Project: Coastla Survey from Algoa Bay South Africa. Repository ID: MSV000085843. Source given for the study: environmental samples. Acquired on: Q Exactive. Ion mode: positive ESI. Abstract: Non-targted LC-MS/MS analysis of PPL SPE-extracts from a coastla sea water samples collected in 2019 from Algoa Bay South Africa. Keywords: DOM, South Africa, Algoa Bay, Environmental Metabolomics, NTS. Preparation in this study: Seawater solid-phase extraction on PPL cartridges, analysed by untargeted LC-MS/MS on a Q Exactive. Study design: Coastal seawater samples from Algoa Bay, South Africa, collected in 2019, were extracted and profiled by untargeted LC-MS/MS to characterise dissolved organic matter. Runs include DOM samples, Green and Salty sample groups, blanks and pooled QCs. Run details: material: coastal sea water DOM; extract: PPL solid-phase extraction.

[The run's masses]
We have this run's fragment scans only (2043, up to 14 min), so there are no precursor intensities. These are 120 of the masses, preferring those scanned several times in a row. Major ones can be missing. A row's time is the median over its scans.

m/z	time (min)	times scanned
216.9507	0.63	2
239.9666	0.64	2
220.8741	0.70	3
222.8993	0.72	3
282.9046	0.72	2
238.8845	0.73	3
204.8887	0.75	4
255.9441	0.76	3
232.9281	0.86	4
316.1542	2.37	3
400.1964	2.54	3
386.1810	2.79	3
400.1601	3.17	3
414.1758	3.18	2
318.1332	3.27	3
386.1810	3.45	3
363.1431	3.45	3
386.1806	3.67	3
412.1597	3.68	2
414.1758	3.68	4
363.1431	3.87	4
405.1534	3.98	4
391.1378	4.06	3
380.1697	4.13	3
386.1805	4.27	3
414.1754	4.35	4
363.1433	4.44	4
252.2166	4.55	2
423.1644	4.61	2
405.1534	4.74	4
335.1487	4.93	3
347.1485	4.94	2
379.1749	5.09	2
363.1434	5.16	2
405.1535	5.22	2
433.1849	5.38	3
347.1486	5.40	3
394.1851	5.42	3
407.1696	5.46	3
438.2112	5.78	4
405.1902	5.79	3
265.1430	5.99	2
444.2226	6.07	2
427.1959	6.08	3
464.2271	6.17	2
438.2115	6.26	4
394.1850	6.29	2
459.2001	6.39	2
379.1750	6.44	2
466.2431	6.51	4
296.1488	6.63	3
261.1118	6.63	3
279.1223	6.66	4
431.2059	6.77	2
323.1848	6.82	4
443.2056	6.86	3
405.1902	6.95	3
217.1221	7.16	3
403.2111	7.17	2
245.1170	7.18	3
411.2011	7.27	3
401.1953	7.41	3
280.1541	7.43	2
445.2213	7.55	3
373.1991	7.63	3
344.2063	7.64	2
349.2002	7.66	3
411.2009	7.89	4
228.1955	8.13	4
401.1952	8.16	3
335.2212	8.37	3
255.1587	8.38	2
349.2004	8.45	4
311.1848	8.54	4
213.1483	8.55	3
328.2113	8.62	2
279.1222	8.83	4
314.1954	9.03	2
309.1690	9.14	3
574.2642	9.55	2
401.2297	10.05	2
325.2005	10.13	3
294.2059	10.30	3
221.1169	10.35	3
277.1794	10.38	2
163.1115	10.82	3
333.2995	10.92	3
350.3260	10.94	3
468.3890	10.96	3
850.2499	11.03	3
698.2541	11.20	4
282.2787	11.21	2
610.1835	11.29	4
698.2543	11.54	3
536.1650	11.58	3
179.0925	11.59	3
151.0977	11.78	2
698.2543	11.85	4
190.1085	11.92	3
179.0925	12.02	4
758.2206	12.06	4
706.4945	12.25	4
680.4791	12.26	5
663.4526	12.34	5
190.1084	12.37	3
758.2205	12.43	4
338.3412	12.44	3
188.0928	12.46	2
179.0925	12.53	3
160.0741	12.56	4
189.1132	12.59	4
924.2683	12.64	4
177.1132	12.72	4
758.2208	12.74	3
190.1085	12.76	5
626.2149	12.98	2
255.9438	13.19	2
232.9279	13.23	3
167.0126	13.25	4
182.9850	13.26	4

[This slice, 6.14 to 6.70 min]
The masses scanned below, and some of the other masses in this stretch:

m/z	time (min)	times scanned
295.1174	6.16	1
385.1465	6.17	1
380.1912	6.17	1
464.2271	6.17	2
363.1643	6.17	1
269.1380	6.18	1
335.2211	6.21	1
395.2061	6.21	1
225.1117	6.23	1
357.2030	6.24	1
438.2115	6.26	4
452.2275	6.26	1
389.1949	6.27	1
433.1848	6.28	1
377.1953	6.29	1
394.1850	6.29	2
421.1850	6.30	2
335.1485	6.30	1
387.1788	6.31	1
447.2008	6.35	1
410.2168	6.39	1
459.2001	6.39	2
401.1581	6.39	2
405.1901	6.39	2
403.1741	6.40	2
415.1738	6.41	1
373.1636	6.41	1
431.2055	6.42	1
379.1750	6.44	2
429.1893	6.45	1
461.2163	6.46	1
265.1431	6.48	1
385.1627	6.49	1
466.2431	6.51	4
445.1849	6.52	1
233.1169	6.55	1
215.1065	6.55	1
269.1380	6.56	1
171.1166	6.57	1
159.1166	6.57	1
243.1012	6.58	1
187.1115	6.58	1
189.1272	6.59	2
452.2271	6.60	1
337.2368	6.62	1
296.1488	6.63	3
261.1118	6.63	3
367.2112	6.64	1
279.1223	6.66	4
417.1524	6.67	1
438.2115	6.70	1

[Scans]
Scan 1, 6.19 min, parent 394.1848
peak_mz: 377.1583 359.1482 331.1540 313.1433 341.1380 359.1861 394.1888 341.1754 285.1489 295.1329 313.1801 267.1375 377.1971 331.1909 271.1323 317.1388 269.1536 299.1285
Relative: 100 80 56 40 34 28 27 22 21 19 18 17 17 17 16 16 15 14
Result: C20H28NO7+; most likely C20H24O7 as [M+NH4]+. No structure assigned.

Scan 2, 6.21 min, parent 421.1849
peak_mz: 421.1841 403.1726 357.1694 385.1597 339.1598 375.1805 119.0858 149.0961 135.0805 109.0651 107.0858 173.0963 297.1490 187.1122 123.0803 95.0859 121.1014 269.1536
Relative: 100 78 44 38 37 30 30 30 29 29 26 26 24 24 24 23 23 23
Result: Precursor loses CH2O2 to 375.1805, CH2O2 + H2O to 357.1694. Small ions: 149.0961 C10H13O+, 123.0803 C8H11O+, 121.1014 C9H13+, 119.0858 C9H11+, 109.0651 C7H9O+, 107.0858 C8H11+, 95.0859 C7H11+.

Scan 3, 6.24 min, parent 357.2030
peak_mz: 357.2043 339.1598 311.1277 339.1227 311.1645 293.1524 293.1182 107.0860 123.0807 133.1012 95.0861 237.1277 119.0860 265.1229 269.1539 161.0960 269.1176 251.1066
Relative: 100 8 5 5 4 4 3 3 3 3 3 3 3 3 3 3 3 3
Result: Best ion formula, uncertain: C20H30NaO4+.

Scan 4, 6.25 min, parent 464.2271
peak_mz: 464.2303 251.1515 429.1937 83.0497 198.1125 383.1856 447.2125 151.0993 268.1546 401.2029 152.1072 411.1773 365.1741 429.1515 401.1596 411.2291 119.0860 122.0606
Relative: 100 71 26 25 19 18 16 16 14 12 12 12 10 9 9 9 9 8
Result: Best ion formula, uncertain: C24H34NO8+.
Peaks: 464.2303 = C24H34NO8+ (precursor); 401.1596 = C22H25O7+; 383.1856 = C23H27O5+; 268.1546 = C14H22NO4+; 251.1515 = C14H21NO3+•; 198.1125 = C10H16NO3+; 152.1072 = C9H14NO+; 151.0993 = C9H13NO+•; 122.0606 = C7H8NO+; 119.0860 = C9H11+; 83.0497 = C5H7O+

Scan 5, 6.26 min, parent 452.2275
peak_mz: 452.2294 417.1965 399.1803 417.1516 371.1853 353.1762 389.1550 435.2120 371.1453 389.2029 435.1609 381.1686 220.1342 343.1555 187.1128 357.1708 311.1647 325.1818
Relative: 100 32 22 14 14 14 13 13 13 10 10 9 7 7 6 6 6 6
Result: The ion is C23H34NO8+.
Peaks: 452.2294 = C23H34NO8+ (precursor); 399.1803 = C23H27O6+ (loss of 2 H2O + NH3); 371.1853 = C22H27O5+; 357.1708 = C21H25O5+; 353.1762 = C22H25O4+; 343.1555 = C20H23O5+; 311.1647 = C20H23O3+; 220.1342 = C13H18NO2+; 187.1128 = C13H15O+

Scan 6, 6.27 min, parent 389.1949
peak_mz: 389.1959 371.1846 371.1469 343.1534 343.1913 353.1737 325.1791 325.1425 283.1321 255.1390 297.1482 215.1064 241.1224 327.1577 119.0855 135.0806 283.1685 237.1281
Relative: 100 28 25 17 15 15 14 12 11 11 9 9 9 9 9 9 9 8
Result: C22H29O6+; most likely C22H28O6 as [M+H]+. No structure assigned.

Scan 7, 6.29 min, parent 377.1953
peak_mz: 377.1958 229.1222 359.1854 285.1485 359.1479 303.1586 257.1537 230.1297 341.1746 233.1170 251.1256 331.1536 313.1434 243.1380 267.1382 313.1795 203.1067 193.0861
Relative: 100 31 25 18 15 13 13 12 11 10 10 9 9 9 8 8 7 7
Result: C21H29O6+; most likely C21H28O6 as [M+H]+. No structure assigned.
Peaks: 377.1958 = C21H29O6+ (precursor); 359.1854 = C21H27O5+ (loss of H2O); 341.1746 = C21H25O4+ (loss of 2 H2O); 313.1795 = C20H25O3+ (loss of CH2O2 + H2O); 313.1434 = C19H21O4+; 285.1485 = C18H21O3+ (loss of C3H8O3); 267.1382 = C18H19O2+; 257.1537 = C17H21O2+; 243.1380 = C16H19O2+; 233.1170 = C14H17O3+; 230.1297 = C15H18O2+•; 229.1222 = C15H17O2+; 203.1067 = C13H15O2+; 193.0861 = C11H13O3+

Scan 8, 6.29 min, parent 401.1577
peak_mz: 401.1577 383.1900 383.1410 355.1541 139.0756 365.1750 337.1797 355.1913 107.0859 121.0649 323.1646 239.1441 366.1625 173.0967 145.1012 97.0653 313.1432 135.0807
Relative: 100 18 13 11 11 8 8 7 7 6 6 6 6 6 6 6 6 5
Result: Best ion formula, uncertain: C20H26NaO7+. This scan alone may not settle the call.
Peaks: 401.1577 = C20H26NaO7+ (precursor); 313.1432 = C19H21O4+; 239.1441 = C17H19O+; 173.0967 = C12H13O+; 139.0756 = C8H11O2+; 121.0649 = C8H9O+; 107.0859 = C8H11+; 97.0653 = C6H9O+

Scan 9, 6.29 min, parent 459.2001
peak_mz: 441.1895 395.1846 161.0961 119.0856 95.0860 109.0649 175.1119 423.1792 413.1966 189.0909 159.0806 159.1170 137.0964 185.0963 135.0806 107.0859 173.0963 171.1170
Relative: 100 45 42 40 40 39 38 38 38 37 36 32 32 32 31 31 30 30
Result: Ranked ion formulas (unconfirmed): C20H32ClN4O6+, score 0.11. Precursor loses CH2O2 to 413.1966, CH2O2 + H2O to 395.1846. Small ions: 171.1170 C13H15+, 161.0961 C11H13O+, 159.1170 C12H15+, 137.0964 C9H13O+, 119.0856 C9H11+, 109.0649 C7H9O+, 107.0859 C8H11+, 95.0860 C7H11+.

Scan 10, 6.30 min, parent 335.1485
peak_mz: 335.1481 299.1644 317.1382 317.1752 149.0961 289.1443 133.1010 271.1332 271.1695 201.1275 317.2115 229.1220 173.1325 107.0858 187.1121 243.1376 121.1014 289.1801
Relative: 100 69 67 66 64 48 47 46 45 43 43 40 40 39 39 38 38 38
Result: The ion is C18H23O6+. This scan alone may not settle the call.
Peaks: 335.1481 = C18H23O6+ (precursor); 317.1382 = C18H21O5+ (loss of H2O); 289.1443 = C17H21O4+ (loss of CH2O2); 271.1332 = C17H19O3+ (loss of CH2O2 + H2O); 243.1376 = C16H19O2+ (loss of C2H4O4); 229.1220 = C15H17O2+; 201.1275 = C14H17O+; 187.1121 = C13H15O+; 173.1325 = C13H17+; 149.0961 = C10H13O+; 121.1014 = C9H13+; 107.0858 = C8H11+

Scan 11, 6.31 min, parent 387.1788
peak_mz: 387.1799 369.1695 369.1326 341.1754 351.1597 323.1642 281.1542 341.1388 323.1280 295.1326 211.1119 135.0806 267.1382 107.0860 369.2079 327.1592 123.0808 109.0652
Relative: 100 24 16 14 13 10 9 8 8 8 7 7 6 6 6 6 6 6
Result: Best ion formula, uncertain: C22H27O6+.
Peaks: 387.1799 = C22H27O6+ (precursor); 369.1695 = C22H25O5+ (loss of H2O); 351.1597 = C22H23O4+ (loss of 2 H2O); 341.1754 = C21H25O4+ (loss of CH2O2); 341.1388 = C20H21O5+ (loss of C2H6O); 327.1592 = C20H23O4+ (loss of C2H4O2); 323.1642 = C21H23O3+ (loss of CH2O2 + H2O); 323.1280 = C20H19O4+; 295.1326 = C19H19O3+ (loss of C3H8O3); 281.1542 = C19H21O2+; 267.1382 = C18H19O2+; 211.1119 = C15H15O+; 123.0808 = C8H11O+; 109.0652 = C7H9O+; 107.0860 = C8H11+

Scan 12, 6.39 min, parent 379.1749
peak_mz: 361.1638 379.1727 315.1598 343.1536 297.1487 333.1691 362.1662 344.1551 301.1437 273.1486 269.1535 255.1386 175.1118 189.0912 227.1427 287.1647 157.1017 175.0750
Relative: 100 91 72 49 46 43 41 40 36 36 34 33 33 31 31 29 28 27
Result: Precursor loses CH2O2 + H2O to 315.1598. Small ions: 157.1017 C12H13+.

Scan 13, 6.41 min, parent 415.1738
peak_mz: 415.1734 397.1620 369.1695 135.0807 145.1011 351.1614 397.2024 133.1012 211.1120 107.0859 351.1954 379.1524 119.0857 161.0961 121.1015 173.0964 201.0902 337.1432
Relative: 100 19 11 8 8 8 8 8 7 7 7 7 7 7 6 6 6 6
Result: Precursor loses CH2O2 to 369.1695. Small ions: 161.0961 C11H13O+, 121.1015 C9H13+, 119.0857 C9H11+, 107.0859 C8H11+.

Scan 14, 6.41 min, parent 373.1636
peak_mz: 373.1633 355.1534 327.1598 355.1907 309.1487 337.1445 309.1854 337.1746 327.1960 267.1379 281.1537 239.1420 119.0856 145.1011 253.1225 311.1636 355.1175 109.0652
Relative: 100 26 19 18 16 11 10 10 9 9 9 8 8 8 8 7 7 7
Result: Best ion formula, uncertain: C19H26NaO6+.
Peaks: 373.1633 = C19H26NaO6+ (precursor); 355.1534 = C19H24NaO5+ (loss of H2O); 281.1537 = C19H21O2+; 267.1379 = C18H19O2+; 253.1225 = C17H17O2+; 239.1420 = C15H20NaO+; 119.0856 = C9H11+; 109.0652 = C7H9O+

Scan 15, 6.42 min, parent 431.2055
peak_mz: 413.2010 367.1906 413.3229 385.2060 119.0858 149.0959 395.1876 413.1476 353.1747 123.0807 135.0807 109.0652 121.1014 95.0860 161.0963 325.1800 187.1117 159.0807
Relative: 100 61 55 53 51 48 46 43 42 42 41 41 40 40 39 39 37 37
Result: C24H31O7+; most likely C24H30O7 as [M+H]+. No structure assigned.
Possible structures for C24H30O7 [M+H]+ (probability): Terretonin C, C=C1CC2(O)C3(C)CCC(=O)C(C)(C)C3=C(O)C(=O)C2(C)C2C(=O)OC(C)C(=O)C12C 0.31; CC1OC2OC(=O)C3(C)CC4C(C)C5=CC(=O)OC(C)(C)C5=CC(O)C4(C)C(C1=O)C23 (in silico) 0.04; C=C1CC2C3(C)C(=C(O)C(=O)C2(C)C2C(=O)OC(C)C(=O)C12C)C(C)(C)C(=O)CC3O (in silico) 0.03; not listed 0.62
Peaks: 367.1906 = C23H27O4+ (loss of CH2O2 + H2O); 353.1747 = C22H25O4+ (loss of C2H6O3); 325.1800 = C21H25O3+; 187.1117 = C13H15O+; 161.0963 = C11H13O+; 159.0807 = C11H11O+; 149.0959 = C10H13O+; 123.0807 = C8H11O+; 121.1014 = C9H13+; 119.0858 = C9H11+; 109.0652 = C7H9O+; 95.0860 = C7H11+

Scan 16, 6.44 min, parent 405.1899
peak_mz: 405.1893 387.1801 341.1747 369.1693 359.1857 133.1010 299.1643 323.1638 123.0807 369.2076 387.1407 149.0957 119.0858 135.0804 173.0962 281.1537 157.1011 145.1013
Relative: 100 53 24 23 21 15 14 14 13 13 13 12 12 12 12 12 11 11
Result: Precursor loses H2O to 387.1801, 2 H2O to 369.1693, CH2O2 to 359.1857, CH2O2 + H2O to 341.1747. Small ions: 157.1011 C12H13+, 123.0807 C8H11O+, 119.0858 C9H11+.

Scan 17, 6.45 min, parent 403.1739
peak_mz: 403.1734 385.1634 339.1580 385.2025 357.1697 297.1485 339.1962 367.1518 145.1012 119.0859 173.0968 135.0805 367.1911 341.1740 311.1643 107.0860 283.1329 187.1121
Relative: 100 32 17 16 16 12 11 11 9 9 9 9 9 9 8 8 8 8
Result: Precursor loses CH2O2 to 357.1697, CH2O2 + H2O to 339.1580. Small ions: 119.0859 C9H11+, 107.0860 C8H11+.

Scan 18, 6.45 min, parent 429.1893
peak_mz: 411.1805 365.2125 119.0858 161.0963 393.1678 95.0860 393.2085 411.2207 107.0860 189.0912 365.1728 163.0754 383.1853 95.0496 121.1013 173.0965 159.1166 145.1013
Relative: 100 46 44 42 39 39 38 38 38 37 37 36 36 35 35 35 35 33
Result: Precursor loses H2O to 411.1805, CH2O2 to 383.1853. Small ions: 121.1013 C9H13+, 119.0858 C9H11+, 107.0860 C8H11+, 95.0860 C7H11+, 95.0496 C6H7O+.

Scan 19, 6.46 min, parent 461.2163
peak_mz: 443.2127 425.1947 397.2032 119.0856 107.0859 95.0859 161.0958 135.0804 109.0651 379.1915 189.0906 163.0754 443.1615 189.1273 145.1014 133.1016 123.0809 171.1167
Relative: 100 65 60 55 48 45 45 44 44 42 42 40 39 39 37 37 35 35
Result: C25H33O8+; most likely C25H32O8 as [M+H]+. No structure assigned.
Peaks: 379.1915 = C24H27O4+; 189.1273 = C13H17O+; 189.0906 = C12H13O2+; 171.1167 = C13H15+; 163.0754 = C10H11O2+; 161.0958 = C11H13O+; 123.0809 = C8H11O+; 119.0856 = C9H11+; 109.0651 = C7H9O+; 107.0859 = C8H11+; 95.0859 = C7H11+

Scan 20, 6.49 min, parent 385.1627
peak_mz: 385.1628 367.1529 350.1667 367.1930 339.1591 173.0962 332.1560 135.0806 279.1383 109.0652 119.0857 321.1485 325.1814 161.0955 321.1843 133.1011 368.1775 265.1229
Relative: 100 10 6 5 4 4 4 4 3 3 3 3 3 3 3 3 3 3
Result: C20H26NaO6+; most likely C20H26O6 as [M+Na]+. No structure assigned. Another ion of the same compound would help confirm this.
Peaks: 385.1628 = C20H26NaO6+ (precursor); 367.1529 = C20H24NaO5+ (loss of H2O); 279.1383 = C19H19O2+; 265.1229 = C18H17O2+; 173.0962 = C12H13O+; 161.0955 = C11H13O+; 119.0857 = C9H11+; 109.0652 = C7H9O+

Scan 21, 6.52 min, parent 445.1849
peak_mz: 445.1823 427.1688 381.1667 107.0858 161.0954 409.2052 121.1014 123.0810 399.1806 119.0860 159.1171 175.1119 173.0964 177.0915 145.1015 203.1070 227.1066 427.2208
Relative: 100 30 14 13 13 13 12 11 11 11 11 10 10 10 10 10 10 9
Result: Precursor loses CH2O2 to 399.1806. Small ions: 159.1171 C12H15+, 123.0810 C8H11O+, 121.1014 C9H13+, 119.0860 C9H11+, 107.0858 C8H11+.

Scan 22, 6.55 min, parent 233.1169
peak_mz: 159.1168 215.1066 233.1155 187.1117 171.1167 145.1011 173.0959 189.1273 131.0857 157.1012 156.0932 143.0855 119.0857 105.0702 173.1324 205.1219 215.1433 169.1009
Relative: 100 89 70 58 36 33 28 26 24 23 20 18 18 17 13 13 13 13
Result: C14H16O3, [M+H]+: fraxinellone or an isomer (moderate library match). CC1=C2C(=O)OC(c3ccoc3)C2(C)CCC1.
Peaks: 233.1155 = C14H17O3+ (precursor); 215.1066 = C14H15O2+ (loss of H2O); 205.1219 = C13H17O2+ (loss of CO); 189.1273 = C13H17O+ (loss of CO2); 187.1117 = C13H15O+ (loss of CH2O2); 173.0959 = C12H13O+ (loss of C2H4O2); 171.1167 = C13H15+ (loss of CH2O3); 169.1009 = C13H13+ (loss of CH2O2 + H2O); 159.1168 = C12H15+ (loss of C2H2O3); 157.1012 = C12H13+ (loss of C2H4O3); 156.0932 = C12H12+•; 143.0855 = C11H11+ (loss of C3H6O3); 131.0857 = C10H11+; 119.0857 = C9H11+

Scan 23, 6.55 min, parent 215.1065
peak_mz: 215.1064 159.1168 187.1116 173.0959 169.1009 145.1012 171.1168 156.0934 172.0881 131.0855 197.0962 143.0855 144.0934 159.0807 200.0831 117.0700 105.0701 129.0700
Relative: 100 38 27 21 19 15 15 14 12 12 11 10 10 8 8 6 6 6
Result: Comes out with scan 22, and the two masses fit one molecule, C14H16O3, as [M+H]+ there and [M+H-H2O]+ here. The ion is then C14H15O2+.
Peaks: 215.1064 = C14H15O2+ (precursor); 200.0831 = C13H12O2+•; 197.0962 = C14H13O+ (loss of H2O); 187.1116 = C13H15O+ (loss of CO); 173.0959 = C12H13O+ (loss of C2H2O); 172.0881 = C12H12O+•; 171.1168 = C13H15+ (loss of CO2); 169.1009 = C13H13+ (loss of CH2O2); 159.1168 = C12H15+ (loss of C2O2); 159.0807 = C11H11O+ (loss of C3H4O); 156.0934 = C12H12+•; 144.0934 = C11H12+•; 143.0855 = C11H11+ (loss of C3H4O2); 131.0855 = C10H11+ (loss of C4H4O2); 129.0700 = C10H9+ (loss of C4H6O2); 117.0700 = C9H9+ (loss of C5H6O2); 105.0701 = C8H9+

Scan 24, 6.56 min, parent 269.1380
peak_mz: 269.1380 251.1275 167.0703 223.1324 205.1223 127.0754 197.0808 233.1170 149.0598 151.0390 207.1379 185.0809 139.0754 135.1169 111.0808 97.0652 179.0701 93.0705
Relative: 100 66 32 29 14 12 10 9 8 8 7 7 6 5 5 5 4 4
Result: C14H21O5+; most likely C14H20O5 as [M+H]+. No structure assigned.
Peaks: 269.1380 = C14H21O5+ (precursor); 251.1275 = C14H19O4+ (loss of H2O); 233.1170 = C14H17O3+ (loss of 2 H2O); 223.1324 = C13H19O3+ (loss of CH2O2); 207.1379 = C13H19O2+ (loss of CH2O3); 205.1223 = C13H17O2+ (loss of CH2O2 + H2O); 197.0808 = C10H13O4+ (loss of C4H8O); 185.0809 = C9H13O4+ (loss of C5H8O); 179.0701 = C10H11O3+ (loss of C4H10O2); 167.0703 = C9H11O3+; 151.0390 = C8H7O3+; 149.0598 = C9H9O2+; 139.0754 = C8H11O2+; 135.1169 = C10H15+; 127.0754 = C7H11O2+; 111.0808 = C7H11O+; 97.0652 = C6H9O+; 93.0705 = C7H9+

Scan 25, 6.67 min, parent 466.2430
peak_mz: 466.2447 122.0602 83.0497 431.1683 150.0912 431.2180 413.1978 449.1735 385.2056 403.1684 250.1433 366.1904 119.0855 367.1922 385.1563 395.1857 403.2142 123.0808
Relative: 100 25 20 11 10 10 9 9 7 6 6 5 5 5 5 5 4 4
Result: Best ion formula, uncertain: C24H36NO8+.
Peaks: 466.2447 = C24H36NO8+ (precursor); 413.1978 = C24H29O6+ (loss of 2 H2O + NH3); 395.1857 = C24H27O5+; 367.1922 = C23H27O4+; 150.0912 = C9H12NO+; 123.0808 = C8H11O+; 122.0602 = C7H8NO+; 119.0855 = C9H11+; 83.0497 = C5H7O+

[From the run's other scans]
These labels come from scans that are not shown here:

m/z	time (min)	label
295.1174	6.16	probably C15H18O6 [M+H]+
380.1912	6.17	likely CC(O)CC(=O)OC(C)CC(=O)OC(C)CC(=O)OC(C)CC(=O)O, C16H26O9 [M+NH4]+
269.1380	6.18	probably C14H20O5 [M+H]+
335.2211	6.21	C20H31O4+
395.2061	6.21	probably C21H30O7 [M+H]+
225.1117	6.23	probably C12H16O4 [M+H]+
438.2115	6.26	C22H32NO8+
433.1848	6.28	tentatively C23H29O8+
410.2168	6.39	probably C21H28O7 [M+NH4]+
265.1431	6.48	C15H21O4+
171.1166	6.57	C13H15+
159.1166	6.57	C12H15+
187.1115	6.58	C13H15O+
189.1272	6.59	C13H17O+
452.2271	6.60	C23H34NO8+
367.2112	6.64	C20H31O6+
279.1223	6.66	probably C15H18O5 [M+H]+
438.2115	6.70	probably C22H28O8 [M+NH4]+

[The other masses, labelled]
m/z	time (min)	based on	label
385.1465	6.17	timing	probably [M+Na]+ of the molecule that gives 380.1912 (C16H26O9)
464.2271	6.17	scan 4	tentatively C24H34NO8+
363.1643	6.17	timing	probably [M+H]+ of the molecule that gives 380.1912 (C16H26O9)
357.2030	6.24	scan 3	tentatively C20H30NaO4+
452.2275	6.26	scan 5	C23H34NO8+
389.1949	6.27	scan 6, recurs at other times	probably C22H28O6 [M+H]+ (perhaps background, or a peak's tail)
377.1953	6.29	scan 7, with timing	probably [M+H-H2O]+ of the molecule that gives 395.2061 (C21H30O7)
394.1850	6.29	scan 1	probably C20H24O7 [M+NH4]+
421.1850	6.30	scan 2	unknown
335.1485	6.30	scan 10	probably C18H23O6+
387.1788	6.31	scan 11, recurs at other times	tentatively C22H27O6+ (perhaps background, or a peak's tail)
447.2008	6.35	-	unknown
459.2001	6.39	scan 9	unknown
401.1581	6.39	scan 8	tentatively C20H26NaO7+
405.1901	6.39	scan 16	unknown
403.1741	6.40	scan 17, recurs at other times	unknown (perhaps background, or a peak's tail)
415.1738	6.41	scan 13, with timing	probably [M+Na]+ of the molecule that gives 410.2168 (C21H28O7)
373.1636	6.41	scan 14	tentatively C19H26NaO6+
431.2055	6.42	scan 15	probably C24H30O7 [M+H]+
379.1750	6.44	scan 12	unknown
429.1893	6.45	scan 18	unknown
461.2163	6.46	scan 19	probably C25H32O8 [M+H]+
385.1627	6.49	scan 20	probably C20H26O6 [M+Na]+
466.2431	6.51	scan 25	tentatively C24H36NO8+
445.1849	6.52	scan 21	unknown
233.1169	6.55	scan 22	tentatively fraxinellone or an isomer, C14H16O3 [M+H]+
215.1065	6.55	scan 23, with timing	probably [M+H-H2O]+ of the molecule that gives 233.1169 (tentatively fraxinellone or an isomer)
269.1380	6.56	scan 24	probably C14H20O5 [M+H]+
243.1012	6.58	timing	probably [M+H-2H2O]+ of the molecule that gives 279.1223 (C15H18O5)
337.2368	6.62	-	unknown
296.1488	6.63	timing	probably [M+NH4]+ of the molecule that gives 279.1223 (C15H18O5)
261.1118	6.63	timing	probably [M+H-H2O]+ of the molecule that gives 279.1223 (C15H18O5)
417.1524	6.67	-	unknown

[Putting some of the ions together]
- At 6.17 min, 3 masses probably come from one molecule, likely CC(O)CC(=O)OC(C)CC(=O)OC(C)CC(=O)OC(C)CC(=O)O (C16H26O9): 380.1912 [M+NH4]+, 363.1643 [M+H]+ and 385.1465 [M+Na]+.
- At 6.21 min, 2 masses probably come from one molecule, C21H30O7: 395.2061 [M+H]+ and 377.1953 [M+H-H2O]+.
- At 6.39 min, 2 masses probably come from one molecule, C21H28O7: 410.2168 [M+NH4]+ and 415.1738 [M+Na]+.
- At 6.55 min, 2 masses probably come from one molecule, tentatively fraxinellone or an isomer (C14H16O3): 233.1169 [M+H]+ and 215.1065 [M+H-H2O]+.
- At 6.66 min, 4 masses probably come from one molecule, C15H18O5: 279.1223 [M+H]+, 296.1488 [M+NH4]+, 261.1118 [M+H-H2O]+ and 243.1012 [M+H-2H2O]+.